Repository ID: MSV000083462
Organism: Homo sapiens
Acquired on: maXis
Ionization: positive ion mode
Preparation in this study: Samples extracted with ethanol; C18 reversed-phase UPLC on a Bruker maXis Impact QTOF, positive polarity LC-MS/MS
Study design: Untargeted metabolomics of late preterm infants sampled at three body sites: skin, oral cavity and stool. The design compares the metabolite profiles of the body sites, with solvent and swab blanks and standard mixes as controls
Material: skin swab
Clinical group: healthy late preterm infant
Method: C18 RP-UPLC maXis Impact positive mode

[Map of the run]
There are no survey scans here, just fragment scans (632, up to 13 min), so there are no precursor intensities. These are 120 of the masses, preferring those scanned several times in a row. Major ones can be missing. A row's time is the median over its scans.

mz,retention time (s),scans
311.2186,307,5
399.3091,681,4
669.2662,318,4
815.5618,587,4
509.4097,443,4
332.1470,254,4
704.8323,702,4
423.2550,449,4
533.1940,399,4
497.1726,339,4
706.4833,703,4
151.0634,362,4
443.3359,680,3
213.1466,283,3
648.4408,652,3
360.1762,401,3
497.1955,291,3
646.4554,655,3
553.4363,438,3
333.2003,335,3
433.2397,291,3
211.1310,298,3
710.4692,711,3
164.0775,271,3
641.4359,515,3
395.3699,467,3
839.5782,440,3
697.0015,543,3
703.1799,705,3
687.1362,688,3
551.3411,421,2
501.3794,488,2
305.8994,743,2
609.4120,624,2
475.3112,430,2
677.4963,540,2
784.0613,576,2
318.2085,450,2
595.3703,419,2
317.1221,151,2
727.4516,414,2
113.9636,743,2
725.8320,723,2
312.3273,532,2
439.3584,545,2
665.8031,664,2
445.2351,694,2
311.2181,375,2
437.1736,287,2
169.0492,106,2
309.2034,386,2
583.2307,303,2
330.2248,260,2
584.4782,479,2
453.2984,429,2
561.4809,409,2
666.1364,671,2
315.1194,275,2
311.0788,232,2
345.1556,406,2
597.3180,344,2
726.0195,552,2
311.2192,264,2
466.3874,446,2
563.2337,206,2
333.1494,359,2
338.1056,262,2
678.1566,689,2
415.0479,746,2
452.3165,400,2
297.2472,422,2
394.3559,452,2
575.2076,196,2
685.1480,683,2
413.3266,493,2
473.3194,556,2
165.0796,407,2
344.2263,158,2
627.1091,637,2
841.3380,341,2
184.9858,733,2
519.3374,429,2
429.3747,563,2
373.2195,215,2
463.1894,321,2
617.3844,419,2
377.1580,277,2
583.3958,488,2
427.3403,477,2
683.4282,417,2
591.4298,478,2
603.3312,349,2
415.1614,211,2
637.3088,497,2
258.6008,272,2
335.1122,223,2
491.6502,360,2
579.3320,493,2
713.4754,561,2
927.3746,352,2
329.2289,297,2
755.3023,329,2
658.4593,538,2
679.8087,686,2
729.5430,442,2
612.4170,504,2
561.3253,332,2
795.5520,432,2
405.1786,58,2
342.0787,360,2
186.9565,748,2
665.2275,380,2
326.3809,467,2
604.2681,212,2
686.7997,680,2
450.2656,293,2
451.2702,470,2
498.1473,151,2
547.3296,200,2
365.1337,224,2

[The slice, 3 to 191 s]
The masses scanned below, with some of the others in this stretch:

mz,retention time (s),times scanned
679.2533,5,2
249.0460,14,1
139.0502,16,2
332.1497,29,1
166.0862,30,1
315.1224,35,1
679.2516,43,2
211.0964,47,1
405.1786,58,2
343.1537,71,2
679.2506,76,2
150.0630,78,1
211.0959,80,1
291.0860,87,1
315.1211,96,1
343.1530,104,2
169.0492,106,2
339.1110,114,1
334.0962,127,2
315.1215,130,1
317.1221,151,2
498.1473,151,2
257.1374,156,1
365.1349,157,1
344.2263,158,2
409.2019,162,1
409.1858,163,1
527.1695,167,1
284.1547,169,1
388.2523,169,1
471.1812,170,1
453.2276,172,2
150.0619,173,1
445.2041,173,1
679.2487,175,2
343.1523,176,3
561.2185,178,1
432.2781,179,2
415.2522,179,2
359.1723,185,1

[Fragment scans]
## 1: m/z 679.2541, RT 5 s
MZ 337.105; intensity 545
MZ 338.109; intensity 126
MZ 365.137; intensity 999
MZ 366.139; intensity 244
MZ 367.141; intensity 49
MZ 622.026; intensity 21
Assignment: Ranked ion formulas (unconfirmed): C40H39O10+, score 0.13.

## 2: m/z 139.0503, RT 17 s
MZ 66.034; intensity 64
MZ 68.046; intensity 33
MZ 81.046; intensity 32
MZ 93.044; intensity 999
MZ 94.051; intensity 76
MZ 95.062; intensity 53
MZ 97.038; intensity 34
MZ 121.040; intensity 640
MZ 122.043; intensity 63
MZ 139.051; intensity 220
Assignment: Urocanic acid, C6H6N2O2, [M+H]+, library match (level 2). SMILES O=C(O)C=Cc1c[nH]cn1.
Peaks:
139.051: C6H7N2O2+ precursor
121.040: C6H5N2O+
95.062: C5H7N2+
93.044: C5H5N2+
66.034: C4H4N+

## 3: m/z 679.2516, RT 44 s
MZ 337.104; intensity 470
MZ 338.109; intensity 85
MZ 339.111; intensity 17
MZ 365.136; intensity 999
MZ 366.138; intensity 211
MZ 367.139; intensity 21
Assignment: Ranked ion formulas (unconfirmed): C40H39O10+, score 0.18.

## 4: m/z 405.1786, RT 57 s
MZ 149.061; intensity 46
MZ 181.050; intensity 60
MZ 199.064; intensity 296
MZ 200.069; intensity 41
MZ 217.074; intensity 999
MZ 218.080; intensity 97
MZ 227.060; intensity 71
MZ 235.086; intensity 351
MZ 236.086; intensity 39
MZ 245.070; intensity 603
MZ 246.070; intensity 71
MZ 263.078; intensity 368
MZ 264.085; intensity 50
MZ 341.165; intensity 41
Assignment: Ranked ion formulas (unconfirmed): C19H25N4O6+, score 0.12.

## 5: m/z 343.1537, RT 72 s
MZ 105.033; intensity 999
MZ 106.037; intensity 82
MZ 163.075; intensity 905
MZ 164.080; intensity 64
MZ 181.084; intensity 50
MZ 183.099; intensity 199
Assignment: [M+H]+ of C20H22O5; best candidate, uncertain: Di(propylene glycol) dibenzoate, CC(COCC(C)OC(=O)c1ccccc1)OC(=O)c1ccccc1. Confidence 0.60.
Peaks:
163.075: C10H11O2+
105.033: C7H5O+
Structure candidates for C20H22O5 [M+H]+, most likely first:
Di(propylene glycol) dibenzoate, CC(COCC(C)OC(=O)c1ccccc1)OC(=O)c1ccccc1 (0.60)
2-(2-benzoyloxypropoxy)propyl benzoate, CC(COC(=O)c1ccccc1)OCC(C)OC(=O)c1ccccc1 (0.11)
3-(3-benzoyloxypropoxy)propyl benzoate, O=C(OCCCOCCCOC(=O)c1ccccc1)c1ccccc1 (0.10)
2-(1-benzoyloxypropan-2-yloxy)propyl benzoate, CC(COC(=O)c1ccccc1)OC(C)COC(=O)c1ccccc1 (0.09)
something else (0.10)

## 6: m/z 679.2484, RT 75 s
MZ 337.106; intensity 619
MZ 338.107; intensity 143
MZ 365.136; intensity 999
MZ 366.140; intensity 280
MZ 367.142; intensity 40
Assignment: Ranked ion formulas (unconfirmed): C29H43O18+, score 0.18.

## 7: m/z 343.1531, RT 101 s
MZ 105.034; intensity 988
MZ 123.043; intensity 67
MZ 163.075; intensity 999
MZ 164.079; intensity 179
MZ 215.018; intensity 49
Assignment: [M+H]+ of C20H22O5; best candidate, uncertain: Di(propylene glycol) dibenzoate, CC(COCC(C)OC(=O)c1ccccc1)OC(=O)c1ccccc1. Confidence 0.61.
Peaks:
163.075: C10H11O2+
123.043: C7H7O2+
105.034: C7H5O+
Structure candidates for C20H22O5 [M+H]+, most likely first:
Di(propylene glycol) dibenzoate, CC(COCC(C)OC(=O)c1ccccc1)OC(=O)c1ccccc1 (0.61)
2-(2-benzoyloxypropoxy)propyl benzoate, CC(COC(=O)c1ccccc1)OCC(C)OC(=O)c1ccccc1 (0.11)
3-(3-benzoyloxypropoxy)propyl benzoate, O=C(OCCCOCCCOC(=O)c1ccccc1)c1ccccc1 (0.10)
2-(1-benzoyloxypropan-2-yloxy)propyl benzoate, CC(COC(=O)c1ccccc1)OC(C)COC(=O)c1ccccc1 (0.09)
something else (0.09)

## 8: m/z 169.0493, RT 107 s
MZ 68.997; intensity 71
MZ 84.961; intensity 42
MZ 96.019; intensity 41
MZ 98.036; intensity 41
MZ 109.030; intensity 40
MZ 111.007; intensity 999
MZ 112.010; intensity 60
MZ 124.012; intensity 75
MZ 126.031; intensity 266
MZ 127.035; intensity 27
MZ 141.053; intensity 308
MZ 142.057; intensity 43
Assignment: [M+H]+ of C8H8O4; best candidate, uncertain: 2,6-Dimethoxyquinone, COC1=CC(=O)C=C(OC)C1=O. Confidence 0.60.
Peaks:
141.053: C7H9O3+
111.007: C5H3O3+
109.030: C6H5O2+
68.997: C3HO2+
Structure candidates for C8H8O4 [M+H]+, most likely first:
2,6-Dimethoxyquinone, COC1=CC(=O)C=C(OC)C1=O (0.60)
2,5-Dimethoxy-1,4-benzoquinone, COC1=CC(=O)C(OC)=CC1=O (0.14)
4,5-dimethoxycyclohexa-3,5-diene-1,2-dione, COC1=CC(=O)C(=O)C=C1OC (0.05)
3,5-dimethoxycyclohexa-3,5-diene-1,2-dione, COC1=CC(=O)C(=O)C(OC)=C1 (0.04)
something else (0.17)

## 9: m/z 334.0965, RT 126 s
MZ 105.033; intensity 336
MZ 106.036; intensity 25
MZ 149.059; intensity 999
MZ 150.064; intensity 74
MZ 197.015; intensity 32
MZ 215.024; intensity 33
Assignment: Not annotated.

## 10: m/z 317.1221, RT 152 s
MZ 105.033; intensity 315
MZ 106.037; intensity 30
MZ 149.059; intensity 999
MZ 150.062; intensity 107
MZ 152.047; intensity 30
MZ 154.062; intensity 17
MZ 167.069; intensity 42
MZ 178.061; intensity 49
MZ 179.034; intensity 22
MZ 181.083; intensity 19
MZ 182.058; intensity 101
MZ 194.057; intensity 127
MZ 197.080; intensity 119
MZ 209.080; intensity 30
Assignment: Ion C14H21O8+, likely [M+H]+ of C14H20O8; structure open. Confidence 0.82.
Peaks:
197.080: C10H13O4+
167.069: C9H11O3+
149.059: C9H9O2+
105.033: C7H5O+

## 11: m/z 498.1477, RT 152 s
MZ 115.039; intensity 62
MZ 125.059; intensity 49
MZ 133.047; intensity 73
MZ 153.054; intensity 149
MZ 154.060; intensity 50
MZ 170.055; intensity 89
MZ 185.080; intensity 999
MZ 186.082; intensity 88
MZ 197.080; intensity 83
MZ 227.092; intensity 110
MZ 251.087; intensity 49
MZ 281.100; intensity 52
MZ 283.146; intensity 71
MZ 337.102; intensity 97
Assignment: Tentative composition C19H29N3NaO9S+. This ion alone may not settle the call. Confidence 0.87.

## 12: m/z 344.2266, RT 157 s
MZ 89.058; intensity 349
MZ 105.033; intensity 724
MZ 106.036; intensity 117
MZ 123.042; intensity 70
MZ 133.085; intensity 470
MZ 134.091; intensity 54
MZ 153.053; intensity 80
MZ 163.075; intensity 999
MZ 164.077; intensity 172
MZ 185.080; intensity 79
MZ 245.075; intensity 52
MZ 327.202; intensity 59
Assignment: [M+NH4]+ of C14H30O8, probably heptaethylene glycol, OCCOCCOCCOCCOCCOCCOCCO. Confidence 0.88.
Peaks:
327.202: C14H31O8+
185.080: C9H13O4+
163.075: C10H11O2+
153.053: C8H9O3+
133.085: C6H13O3+ from *CCOCCOCCO
105.033: C7H5O+
89.058: C4H9O2+ from *CCOCCO
Structure candidates for C14H30O8 [M+NH4]+, most likely first:
heptaethylene glycol, OCCOCCOCCOCCOCCOCCOCCO (0.88)
something else (0.12)

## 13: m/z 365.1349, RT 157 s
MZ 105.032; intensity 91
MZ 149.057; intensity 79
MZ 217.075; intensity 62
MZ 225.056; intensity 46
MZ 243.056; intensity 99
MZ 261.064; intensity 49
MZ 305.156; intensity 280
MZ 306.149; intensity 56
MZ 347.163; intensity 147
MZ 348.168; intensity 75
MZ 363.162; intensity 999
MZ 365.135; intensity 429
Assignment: Ion formula C20H22NaO5+; adduct and structure open. This ion alone may not settle the call. Some main peaks are unassigned, so the spectrum may be mixed.

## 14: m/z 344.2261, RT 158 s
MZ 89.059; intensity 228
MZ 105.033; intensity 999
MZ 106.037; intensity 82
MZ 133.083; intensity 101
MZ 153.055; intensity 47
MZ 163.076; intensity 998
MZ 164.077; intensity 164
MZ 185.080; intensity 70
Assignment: [M+NH4]+ of C14H30O8, probably heptaethylene glycol, OCCOCCOCCOCCOCCOCCOCCO. A better scan would help confirm this. Confidence 0.82.
Peaks:
185.080: C9H13O4+
163.076: C10H11O2+
153.055: C8H9O3+
105.033: C7H5O+
89.059: C4H9O2+ from *CCOCCO
Structure candidates for C14H30O8 [M+NH4]+, most likely first:
heptaethylene glycol, OCCOCCOCCOCCOCCOCCOCCO (0.82)
something else (0.18)

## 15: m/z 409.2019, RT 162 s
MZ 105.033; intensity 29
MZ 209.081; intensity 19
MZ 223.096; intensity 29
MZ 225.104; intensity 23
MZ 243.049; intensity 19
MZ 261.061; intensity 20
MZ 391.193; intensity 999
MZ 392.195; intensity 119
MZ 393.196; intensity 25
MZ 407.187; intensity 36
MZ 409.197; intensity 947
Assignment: Neutral losses: H2O to 391.193.

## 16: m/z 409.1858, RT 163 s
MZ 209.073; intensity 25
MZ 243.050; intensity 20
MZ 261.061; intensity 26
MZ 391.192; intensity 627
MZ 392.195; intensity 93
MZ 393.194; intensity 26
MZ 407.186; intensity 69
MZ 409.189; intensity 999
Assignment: Tentative composition C19H30NaO8+. A better scan would help confirm this.

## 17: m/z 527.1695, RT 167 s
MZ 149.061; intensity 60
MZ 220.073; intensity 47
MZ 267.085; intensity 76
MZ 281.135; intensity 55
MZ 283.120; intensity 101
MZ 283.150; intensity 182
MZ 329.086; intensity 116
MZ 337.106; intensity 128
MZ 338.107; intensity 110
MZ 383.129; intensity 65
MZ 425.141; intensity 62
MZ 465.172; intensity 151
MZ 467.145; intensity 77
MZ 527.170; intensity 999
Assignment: Ion C22H32NaO13+, likely [M+Na]+ of C22H32O13; structure open. A better scan would help confirm this. Confidence 0.90.
Peaks:
527.170: C22H32NaO13+ precursor
465.172: C21H30NaO10+
383.129: C16H24NaO9+
337.106: C20H17O5+
283.120: C14H19O6+
149.061: C9H9O2+
Structure candidates for C22H32O13 [M+Na]+, most likely first:
COc1cc(CC(O)CO)ccc1OC1OC(COC(=O)CC(C)(O)CC(=O)O)C(O)C(O)C1O (in silico) (0.13)
something else (0.87)

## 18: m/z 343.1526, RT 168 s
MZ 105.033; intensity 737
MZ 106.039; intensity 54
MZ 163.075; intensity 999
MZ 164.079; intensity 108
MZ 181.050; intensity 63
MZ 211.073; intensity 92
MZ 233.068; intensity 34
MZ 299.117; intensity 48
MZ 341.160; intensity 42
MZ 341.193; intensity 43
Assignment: [M+H]+ of C20H22O5; best candidate, uncertain: Di(propylene glycol) dibenzoate, CC(COCC(C)OC(=O)c1ccccc1)OC(=O)c1ccccc1. Confidence 0.60.
Peaks:
181.050: C9H9O4+
163.075: C10H11O2+
105.033: C7H5O+
Structure candidates for C20H22O5 [M+H]+, most likely first:
Di(propylene glycol) dibenzoate, CC(COCC(C)OC(=O)c1ccccc1)OC(=O)c1ccccc1 (0.60)
2-(2-benzoyloxypropoxy)propyl benzoate, CC(COC(=O)c1ccccc1)OCC(C)OC(=O)c1ccccc1 (0.11)
3-(3-benzoyloxypropoxy)propyl benzoate, O=C(OCCCOCCCOC(=O)c1ccccc1)c1ccccc1 (0.10)
2-(1-benzoyloxypropan-2-yloxy)propyl benzoate, CC(COC(=O)c1ccccc1)OC(C)COC(=O)c1ccccc1 (0.09)
something else (0.10)

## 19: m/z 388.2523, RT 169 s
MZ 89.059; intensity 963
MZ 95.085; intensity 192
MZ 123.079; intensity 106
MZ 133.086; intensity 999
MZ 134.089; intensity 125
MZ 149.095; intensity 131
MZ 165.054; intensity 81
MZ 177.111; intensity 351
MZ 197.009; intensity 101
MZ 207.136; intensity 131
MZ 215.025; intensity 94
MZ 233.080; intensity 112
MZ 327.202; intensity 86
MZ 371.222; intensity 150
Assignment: [M+NH4]+ of C16H34O9, probably Octaethylene glycol, OCCOCCOCCOCCOCCOCCOCCOCCO. Confidence 0.83. Likely class: Organooxygen compounds.
Peaks:
327.202: C14H31O8+ from *OCCOCCOCCOCCOCCOCCOCCO
207.136: C13H19O2+
177.111: C8H17O4+ from *CCOCCOCCOCCO
165.054: C9H9O3+
149.095: C10H13O+
133.086: C6H13O3+ from *CCOCCOCCO
123.079: C8H11O+
95.085: C7H11+
89.059: C4H9O2+ from *CCOCCO
Structure candidates for C16H34O9 [M+NH4]+, most likely first:
Octaethylene glycol, OCCOCCOCCOCCOCCOCCOCCOCCO (0.83)
something else (0.17)

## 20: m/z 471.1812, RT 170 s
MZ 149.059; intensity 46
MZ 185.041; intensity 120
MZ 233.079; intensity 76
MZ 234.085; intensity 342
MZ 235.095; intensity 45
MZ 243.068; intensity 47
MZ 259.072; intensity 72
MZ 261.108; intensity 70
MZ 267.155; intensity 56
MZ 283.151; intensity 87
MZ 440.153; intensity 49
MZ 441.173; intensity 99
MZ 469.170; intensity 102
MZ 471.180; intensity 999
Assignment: Ion C20H32NaO11+, likely [M+Na]+ of C20H32O11; structure open. A better scan would help confirm this. Confidence 0.86.
Peaks:
471.180: C20H32NaO11+ precursor
441.173: C19H30NaO10+
283.151: C13H24NaO5+
267.155: C13H24NaO4+
261.108: C13H18NaO4+
243.068: C14H11O4+
Structure candidates for C20H32O11 [M+Na]+, most likely first:
COc1cc(OC(CO)COC2OC(CO)C(O)C(O)C2O)c(OC)cc1CCCO (0.23)
COc1cc(CCCO)cc(OC)c1OC(CO)COC1OC(CO)C(O)C(O)C1O (in silico) (0.10)
something else (0.67)

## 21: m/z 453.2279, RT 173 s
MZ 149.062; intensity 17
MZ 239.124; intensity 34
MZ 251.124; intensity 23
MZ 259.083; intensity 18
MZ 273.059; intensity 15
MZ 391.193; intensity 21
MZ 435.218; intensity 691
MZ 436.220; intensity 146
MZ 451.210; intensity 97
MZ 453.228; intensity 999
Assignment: Neutral losses: H2O to 435.218. Ranked ion formulas (unconfirmed): C19H37N2O8S+, score 0.08.

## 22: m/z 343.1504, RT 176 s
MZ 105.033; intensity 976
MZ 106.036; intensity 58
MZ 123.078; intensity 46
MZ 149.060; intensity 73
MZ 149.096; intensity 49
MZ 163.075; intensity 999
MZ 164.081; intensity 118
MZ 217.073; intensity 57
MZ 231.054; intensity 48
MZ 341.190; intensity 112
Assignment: [M+H]+ of C20H22O5; best candidate, uncertain: Di(propylene glycol) dibenzoate, CC(COCC(C)OC(=O)c1ccccc1)OC(=O)c1ccccc1. Confidence 0.60. Likely class: Benzene and substituted derivatives.
Peaks:
163.075: C10H11O2+
149.096: C10H13O+
149.060: C9H9O2+
105.033: C7H5O+
Structure candidates for C20H22O5 [M+H]+, most likely first:
Di(propylene glycol) dibenzoate, CC(COCC(C)OC(=O)c1ccccc1)OC(=O)c1ccccc1 (0.60)
2-(2-benzoyloxypropoxy)propyl benzoate, CC(COC(=O)c1ccccc1)OCC(C)OC(=O)c1ccccc1 (0.11)
3-(3-benzoyloxypropoxy)propyl benzoate, O=C(OCCCOCCCOC(=O)c1ccccc1)c1ccccc1 (0.10)
2-(1-benzoyloxypropan-2-yloxy)propyl benzoate, CC(COC(=O)c1ccccc1)OC(C)COC(=O)c1ccccc1 (0.09)
something else (0.10)

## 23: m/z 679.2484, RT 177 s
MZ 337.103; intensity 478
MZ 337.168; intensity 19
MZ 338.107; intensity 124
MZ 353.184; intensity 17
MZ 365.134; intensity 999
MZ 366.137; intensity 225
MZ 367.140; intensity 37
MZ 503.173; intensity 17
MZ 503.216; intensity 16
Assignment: Ranked ion formulas (unconfirmed): C29H43O18+, score 0.20.

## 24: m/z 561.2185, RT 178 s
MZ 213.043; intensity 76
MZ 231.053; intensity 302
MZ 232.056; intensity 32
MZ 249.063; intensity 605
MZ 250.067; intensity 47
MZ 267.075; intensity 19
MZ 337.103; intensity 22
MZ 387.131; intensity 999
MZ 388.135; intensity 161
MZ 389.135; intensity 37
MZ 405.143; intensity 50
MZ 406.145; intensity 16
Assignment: Tentative composition C26H41O9S2+. This ion alone may not settle the call. Confidence 0.55.
Peaks:
405.143: C18H29O6S2+
387.131: C18H27O5S2+

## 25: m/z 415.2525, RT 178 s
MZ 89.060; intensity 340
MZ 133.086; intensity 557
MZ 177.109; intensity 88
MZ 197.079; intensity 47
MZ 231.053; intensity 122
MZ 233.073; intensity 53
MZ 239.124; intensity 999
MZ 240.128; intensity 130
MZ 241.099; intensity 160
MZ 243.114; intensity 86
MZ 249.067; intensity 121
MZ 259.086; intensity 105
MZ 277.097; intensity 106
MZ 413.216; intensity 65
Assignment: Ion formula C18H39O10+; adduct and structure open. Some main peaks are unassigned, so the spectrum may be mixed.

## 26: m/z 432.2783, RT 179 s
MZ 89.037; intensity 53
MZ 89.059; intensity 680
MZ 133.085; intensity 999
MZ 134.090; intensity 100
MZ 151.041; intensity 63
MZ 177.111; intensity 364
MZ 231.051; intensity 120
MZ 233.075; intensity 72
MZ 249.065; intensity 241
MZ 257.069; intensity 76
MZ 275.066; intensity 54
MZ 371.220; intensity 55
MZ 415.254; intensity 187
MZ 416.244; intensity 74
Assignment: [M+NH4]+ of C18H38O10, probably Nonaethylene glycol, OCCOCCOCCOCCOCCOCCOCCOCCOCCO. Confidence 0.83.
Peaks:
415.254: C18H39O10+
177.111: C8H17O4+ from *CCOCCOCCOCCO
151.041: C8H7O3+
133.085: C6H13O3+ from *CCOCCOCCO
89.059: C4H9O2+ from *CCOCCO
Structure candidates for C18H38O10 [M+NH4]+, most likely first:
Nonaethylene glycol, OCCOCCOCCOCCOCCOCCOCCOCCOCCO (0.83)
something else (0.17)

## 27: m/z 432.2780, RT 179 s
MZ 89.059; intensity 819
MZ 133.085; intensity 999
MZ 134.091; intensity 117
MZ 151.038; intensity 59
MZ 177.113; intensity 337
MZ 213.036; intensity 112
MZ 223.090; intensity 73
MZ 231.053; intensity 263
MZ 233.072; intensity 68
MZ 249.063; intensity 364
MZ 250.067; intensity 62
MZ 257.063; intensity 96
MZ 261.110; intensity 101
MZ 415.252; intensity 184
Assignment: [M+NH4]+ of C18H38O10, probably Nonaethylene glycol, OCCOCCOCCOCCOCCOCCOCCOCCOCCO. Confidence 0.84.
Peaks:
415.252: C18H39O10+
177.113: C8H17O4+ from *CCOCCOCCOCCO
151.038: C8H7O3+
133.085: C6H13O3+ from *CCOCCOCCO
89.059: C4H9O2+ from *CCOCCO
Structure candidates for C18H38O10 [M+NH4]+, most likely first:
Nonaethylene glycol, OCCOCCOCCOCCOCCOCCOCCOCCOCCO (0.84)
something else (0.16)

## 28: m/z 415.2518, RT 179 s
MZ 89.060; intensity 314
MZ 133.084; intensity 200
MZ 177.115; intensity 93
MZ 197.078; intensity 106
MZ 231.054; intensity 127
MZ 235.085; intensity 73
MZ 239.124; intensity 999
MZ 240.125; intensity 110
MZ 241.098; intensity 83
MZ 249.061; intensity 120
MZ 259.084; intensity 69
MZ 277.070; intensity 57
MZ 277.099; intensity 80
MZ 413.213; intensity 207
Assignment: Elutes with scan 26, and together they fit one molecule, C18H38O10, as [M+NH4]+ there and [M+H]+ here. The ion is then C18H39O10+.

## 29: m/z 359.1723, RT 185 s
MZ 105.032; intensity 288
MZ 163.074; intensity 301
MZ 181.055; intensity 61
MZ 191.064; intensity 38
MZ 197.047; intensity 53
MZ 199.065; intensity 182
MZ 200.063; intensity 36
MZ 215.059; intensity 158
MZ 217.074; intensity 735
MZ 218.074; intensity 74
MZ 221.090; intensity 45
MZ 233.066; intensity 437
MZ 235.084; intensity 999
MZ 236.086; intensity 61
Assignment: Ranked ion formulas (unconfirmed): C18H23N4O4+, score 0.23.

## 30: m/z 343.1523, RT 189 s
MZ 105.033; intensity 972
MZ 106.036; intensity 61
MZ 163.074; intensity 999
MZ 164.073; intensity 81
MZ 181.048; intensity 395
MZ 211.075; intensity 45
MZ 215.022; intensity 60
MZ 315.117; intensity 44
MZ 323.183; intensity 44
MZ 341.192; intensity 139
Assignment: [M+H]+ of C20H22O5; best candidate, uncertain: Di(propylene glycol) dibenzoate, CC(COCC(C)OC(=O)c1ccccc1)OC(=O)c1ccccc1. Confidence 0.58.
Peaks:
211.075: C14H11O2+
163.074: C10H11O2+
105.033: C7H5O+
Structure candidates for C20H22O5 [M+H]+, most likely first:
Di(propylene glycol) dibenzoate, CC(COCC(C)OC(=O)c1ccccc1)OC(=O)c1ccccc1 (0.58)
2-(2-benzoyloxypropoxy)propyl benzoate, CC(COC(=O)c1ccccc1)OCC(C)OC(=O)c1ccccc1 (0.11)
3-(3-benzoyloxypropoxy)propyl benzoate, O=C(OCCCOCCCOC(=O)c1ccccc1)c1ccccc1 (0.10)
2-(1-benzoyloxypropan-2-yloxy)propyl benzoate, CC(COC(=O)c1ccccc1)OC(C)COC(=O)c1ccccc1 (0.09)
something else (0.12)

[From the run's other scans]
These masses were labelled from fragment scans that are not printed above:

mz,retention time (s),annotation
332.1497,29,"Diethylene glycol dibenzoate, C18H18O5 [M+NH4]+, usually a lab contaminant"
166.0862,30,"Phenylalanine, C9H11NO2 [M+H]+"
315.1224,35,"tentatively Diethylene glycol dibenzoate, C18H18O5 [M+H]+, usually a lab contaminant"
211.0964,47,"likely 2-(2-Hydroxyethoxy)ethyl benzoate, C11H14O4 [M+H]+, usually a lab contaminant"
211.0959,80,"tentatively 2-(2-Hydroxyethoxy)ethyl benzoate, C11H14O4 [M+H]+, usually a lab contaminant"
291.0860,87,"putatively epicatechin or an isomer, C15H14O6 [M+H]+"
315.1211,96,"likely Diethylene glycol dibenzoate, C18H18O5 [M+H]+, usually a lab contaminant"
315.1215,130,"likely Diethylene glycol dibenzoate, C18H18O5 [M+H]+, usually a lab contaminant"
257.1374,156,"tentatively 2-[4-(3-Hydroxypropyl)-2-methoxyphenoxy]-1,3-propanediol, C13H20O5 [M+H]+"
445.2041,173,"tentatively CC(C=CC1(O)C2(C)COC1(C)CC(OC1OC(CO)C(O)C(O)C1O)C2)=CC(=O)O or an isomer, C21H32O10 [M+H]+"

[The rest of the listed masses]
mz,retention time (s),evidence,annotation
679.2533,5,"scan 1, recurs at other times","unknown (perhaps background, or a peak's tail)"
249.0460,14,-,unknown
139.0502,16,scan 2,"putatively Urocanic acid, C6H6N2O2 [M+H]+"
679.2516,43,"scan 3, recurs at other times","unknown (perhaps background, or a peak's tail)"
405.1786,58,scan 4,unknown
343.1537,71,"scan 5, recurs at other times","tentatively Di(propylene glycol) dibenzoate, C20H22O5 [M+H]+, usually a lab contaminant (perhaps background, or a peak's tail)"
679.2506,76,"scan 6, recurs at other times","unknown (perhaps background, or a peak's tail)"
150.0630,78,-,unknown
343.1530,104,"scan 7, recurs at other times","tentatively Di(propylene glycol) dibenzoate, C20H22O5 [M+H]+, usually a lab contaminant (perhaps background, or a peak's tail)"
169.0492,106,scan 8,"tentatively 2,6-Dimethoxyquinone, C8H8O4 [M+H]+"
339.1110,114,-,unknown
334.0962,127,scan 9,unknown
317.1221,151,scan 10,probably C14H20O8 [M+H]+
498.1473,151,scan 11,tentatively C19H29N3NaO9S+
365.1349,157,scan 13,probably C20H22NaO5+ (the spectrum may be mixed)
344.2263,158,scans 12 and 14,"likely heptaethylene glycol, C14H30O8 [M+NH4]+, usually a lab contaminant"
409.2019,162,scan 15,unknown
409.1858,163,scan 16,tentatively C19H30NaO8+
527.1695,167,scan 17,probably C22H32O13 [M+Na]+
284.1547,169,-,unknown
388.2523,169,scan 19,"likely Octaethylene glycol, C16H34O9 [M+NH4]+, usually a lab contaminant"
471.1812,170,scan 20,probably C20H32O11 [M+Na]+
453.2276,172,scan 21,unknown
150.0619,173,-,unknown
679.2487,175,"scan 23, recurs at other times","unknown (perhaps background, or a peak's tail)"
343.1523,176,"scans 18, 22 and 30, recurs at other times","tentatively Di(propylene glycol) dibenzoate, C20H22O5 [M+H]+, usually a lab contaminant (perhaps background, or a peak's tail)"
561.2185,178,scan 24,tentatively C26H41O9S2+
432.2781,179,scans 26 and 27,"likely Nonaethylene glycol, C18H38O10 [M+NH4]+, usually a lab contaminant"
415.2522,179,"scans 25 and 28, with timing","probably [M+H]+ of the molecule that gives 432.2781 (likely Nonaethylene glycol), usually a lab contaminant"
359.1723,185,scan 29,unknown

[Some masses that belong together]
- At 179 s, 2 masses probably come from one molecule, likely Nonaethylene glycol (C18H38O10), usually a lab contaminant: 432.2781 [M+NH4]+ and 415.2522 [M+H]+.